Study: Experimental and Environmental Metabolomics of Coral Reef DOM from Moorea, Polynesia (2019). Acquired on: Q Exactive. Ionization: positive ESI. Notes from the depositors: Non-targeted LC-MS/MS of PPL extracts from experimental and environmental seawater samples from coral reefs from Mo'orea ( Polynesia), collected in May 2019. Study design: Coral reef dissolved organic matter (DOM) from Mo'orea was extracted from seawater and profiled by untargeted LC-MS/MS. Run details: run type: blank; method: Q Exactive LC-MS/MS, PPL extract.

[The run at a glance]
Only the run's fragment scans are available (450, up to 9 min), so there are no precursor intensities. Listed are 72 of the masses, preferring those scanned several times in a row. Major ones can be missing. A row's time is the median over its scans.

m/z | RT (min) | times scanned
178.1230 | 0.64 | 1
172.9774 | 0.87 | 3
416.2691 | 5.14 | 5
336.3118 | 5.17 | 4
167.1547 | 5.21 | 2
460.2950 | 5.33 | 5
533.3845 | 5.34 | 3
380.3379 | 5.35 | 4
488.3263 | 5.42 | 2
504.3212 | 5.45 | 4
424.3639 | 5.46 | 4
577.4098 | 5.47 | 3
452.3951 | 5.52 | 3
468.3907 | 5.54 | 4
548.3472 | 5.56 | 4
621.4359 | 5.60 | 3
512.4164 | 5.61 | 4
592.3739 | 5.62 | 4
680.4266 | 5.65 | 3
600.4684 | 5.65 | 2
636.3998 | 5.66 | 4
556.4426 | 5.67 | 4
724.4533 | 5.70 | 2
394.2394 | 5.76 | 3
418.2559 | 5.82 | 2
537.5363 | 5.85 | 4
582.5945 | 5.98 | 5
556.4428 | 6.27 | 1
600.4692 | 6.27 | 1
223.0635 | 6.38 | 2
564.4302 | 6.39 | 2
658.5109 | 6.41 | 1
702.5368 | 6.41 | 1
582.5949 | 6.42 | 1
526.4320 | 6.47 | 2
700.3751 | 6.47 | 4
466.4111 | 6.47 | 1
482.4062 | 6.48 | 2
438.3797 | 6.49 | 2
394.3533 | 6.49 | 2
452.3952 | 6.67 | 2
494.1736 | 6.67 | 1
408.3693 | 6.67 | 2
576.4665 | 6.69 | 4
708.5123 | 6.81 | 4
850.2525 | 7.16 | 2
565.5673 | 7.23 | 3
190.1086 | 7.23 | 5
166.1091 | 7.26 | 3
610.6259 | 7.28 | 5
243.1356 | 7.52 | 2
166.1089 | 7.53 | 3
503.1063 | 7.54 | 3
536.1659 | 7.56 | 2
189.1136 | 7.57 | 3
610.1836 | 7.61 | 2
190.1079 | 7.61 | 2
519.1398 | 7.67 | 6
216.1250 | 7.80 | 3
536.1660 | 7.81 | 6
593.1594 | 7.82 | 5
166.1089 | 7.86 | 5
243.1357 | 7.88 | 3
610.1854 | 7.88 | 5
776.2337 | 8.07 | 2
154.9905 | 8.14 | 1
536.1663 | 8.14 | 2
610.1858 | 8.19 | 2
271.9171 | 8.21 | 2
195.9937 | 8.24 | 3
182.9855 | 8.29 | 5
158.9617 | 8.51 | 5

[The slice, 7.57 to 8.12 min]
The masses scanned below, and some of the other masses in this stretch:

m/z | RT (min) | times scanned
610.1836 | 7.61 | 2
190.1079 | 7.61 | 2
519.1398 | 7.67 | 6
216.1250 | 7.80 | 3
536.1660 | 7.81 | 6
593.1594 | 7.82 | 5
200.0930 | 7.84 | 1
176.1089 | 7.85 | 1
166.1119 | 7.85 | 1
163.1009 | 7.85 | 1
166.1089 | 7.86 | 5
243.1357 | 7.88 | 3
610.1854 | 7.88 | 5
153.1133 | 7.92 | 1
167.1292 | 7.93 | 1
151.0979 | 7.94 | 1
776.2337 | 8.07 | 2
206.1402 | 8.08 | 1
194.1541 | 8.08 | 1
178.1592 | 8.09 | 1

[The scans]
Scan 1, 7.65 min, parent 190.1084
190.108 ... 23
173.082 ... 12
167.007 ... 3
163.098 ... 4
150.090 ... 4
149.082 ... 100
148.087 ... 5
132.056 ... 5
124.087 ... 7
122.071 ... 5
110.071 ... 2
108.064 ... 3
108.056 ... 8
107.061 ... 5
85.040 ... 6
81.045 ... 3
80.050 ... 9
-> Composition C9H12N5+; not identified further. (p = 0.99).
Peaks: 190.108 = C9H12N5+ (precursor) | 173.082 = C9H9N4+ | 149.082 = C7H9N4+ | 148.087 = C8H10N3+ | 132.056 = C7H6N3+ | 124.087 = C6H10N3+ | 122.071 = C6H8N3+ | 108.056 = C5H6N3+ | 107.061 = C6H7N2+ | 80.050 = C5H6N+

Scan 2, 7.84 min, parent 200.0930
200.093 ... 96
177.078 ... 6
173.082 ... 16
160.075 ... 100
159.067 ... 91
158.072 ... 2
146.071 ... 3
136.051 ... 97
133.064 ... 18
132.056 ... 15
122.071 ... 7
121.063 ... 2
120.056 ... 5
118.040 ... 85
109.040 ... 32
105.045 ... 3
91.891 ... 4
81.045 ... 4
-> Composition C10H10N5+; not identified further. (p = 0.93).
Peaks: 200.093 = C10H10N5+ (precursor) | 173.082 = C9H9N4+ | 160.075 = C8H8N4+• | 159.067 = C8H7N4+ | 133.064 = C7H7N3+• | 132.056 = C7H6N3+ | 122.071 = C6H8N3+ | 120.056 = C6H6N3+ | 118.040 = C6H4N3+ | 81.045 = C4H5N2+

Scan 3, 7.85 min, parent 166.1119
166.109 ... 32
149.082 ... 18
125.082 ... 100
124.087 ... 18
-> Composition C7H12N5+; not identified further. (p = 0.90).
Peaks: 166.109 = C7H12N5+ (precursor) | 149.082 = C7H9N4+ | 125.082 = C5H9N4+ | 124.087 = C6H10N3+

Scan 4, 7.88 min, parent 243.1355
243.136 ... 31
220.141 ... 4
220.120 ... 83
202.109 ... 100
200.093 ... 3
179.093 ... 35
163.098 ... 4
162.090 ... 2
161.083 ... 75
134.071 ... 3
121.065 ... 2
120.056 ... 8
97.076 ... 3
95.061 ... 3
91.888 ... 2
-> Composition C12H15N6+; not identified further. This ion alone may not settle the call. (p = 0.98).
Peaks: 243.136 = C12H15N6+ (precursor) | 202.109 = C10H12N5+ | 161.083 = C8H9N4+ | 120.056 = C6H6N3+

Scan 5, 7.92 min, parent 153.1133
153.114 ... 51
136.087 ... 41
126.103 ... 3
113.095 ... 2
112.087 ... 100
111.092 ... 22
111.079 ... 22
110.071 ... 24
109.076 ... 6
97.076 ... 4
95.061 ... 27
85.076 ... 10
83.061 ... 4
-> Composition C7H13N4+; not identified further. (p = 1.00).
Peaks: 153.114 = C7H13N4+ (precursor) | 136.087 = C7H10N3+ | 112.087 = C5H10N3+ | 111.092 = C6H11N2+ | 110.071 = C5H8N3+ | 109.076 = C6H9N2+ | 95.061 = C5H7N2+ | 85.076 = C4H9N2+

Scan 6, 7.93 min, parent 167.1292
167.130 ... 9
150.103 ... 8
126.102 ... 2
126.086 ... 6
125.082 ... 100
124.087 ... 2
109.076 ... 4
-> Ion C8H15N4+, likely [M+H]+ of C8H14N4; structure open. (p = 0.88).
Peaks: 167.130 = C8H15N4+ (precursor) | 150.103 = C8H12N3+ | 125.082 = C5H9N4+

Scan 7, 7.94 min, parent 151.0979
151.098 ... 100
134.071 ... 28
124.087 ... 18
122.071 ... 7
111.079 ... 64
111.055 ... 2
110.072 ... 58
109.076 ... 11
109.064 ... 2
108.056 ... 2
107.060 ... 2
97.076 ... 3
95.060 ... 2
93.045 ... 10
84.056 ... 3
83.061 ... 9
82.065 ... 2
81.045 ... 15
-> Composition C7H11N4+; not identified further. (p = 0.99).
Peaks: 151.098 = C7H11N4+ (precursor) | 134.071 = C7H8N3+ | 124.087 = C6H10N3+ | 122.071 = C6H8N3+ | 110.072 = C5H8N3+ | 109.076 = C6H9N2+ | 93.045 = C5H5N2+ | 84.056 = C3H6N3+ | 83.061 = C4H7N2+ | 81.045 = C4H5N2+

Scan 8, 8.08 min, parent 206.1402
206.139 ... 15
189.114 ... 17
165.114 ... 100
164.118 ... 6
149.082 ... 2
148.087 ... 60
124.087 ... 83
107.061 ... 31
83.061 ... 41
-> Composition C10H16N5+; not identified further. (p = 1.00).
Peaks: 206.139 = C10H16N5+ (precursor) | 189.114 = C10H13N4+ | 165.114 = C8H13N4+ | 164.118 = C9H14N3+ | 148.087 = C8H10N3+ | 124.087 = C6H10N3+ | 107.061 = C6H7N2+ | 83.061 = C4H7N2+

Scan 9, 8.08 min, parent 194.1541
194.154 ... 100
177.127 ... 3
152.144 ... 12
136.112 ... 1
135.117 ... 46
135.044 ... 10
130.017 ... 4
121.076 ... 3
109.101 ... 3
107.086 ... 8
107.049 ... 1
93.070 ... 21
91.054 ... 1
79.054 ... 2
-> Ion C12H20NO+, likely [M+H]+ of C12H19NO; structure open. (p = 0.75).
Peaks: 194.154 = C12H20NO+ (precursor) | 177.127 = C12H17O+ | 152.144 = C10H18N+ | 135.117 = C10H15+ | 109.101 = C8H13+ | 107.086 = C8H11+ | 93.070 = C7H9+

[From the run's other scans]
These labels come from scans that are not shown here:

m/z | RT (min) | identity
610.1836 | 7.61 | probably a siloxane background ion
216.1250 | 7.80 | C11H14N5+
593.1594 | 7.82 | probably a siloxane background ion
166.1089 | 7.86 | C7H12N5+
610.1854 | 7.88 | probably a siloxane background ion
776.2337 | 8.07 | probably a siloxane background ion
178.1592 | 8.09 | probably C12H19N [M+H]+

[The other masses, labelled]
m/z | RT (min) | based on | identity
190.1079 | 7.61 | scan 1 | C9H12N5+
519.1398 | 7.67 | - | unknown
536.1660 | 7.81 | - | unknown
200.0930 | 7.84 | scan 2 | C10H10N5+
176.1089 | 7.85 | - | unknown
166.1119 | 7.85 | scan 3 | C7H12N5+
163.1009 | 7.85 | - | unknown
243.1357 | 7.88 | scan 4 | probably C12H15N6+
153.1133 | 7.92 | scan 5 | C7H13N4+
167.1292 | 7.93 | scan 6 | probably C8H14N4 [M+H]+
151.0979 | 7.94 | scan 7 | C7H11N4+
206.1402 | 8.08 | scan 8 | C10H16N5+
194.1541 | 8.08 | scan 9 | probably C12H19NO [M+H]+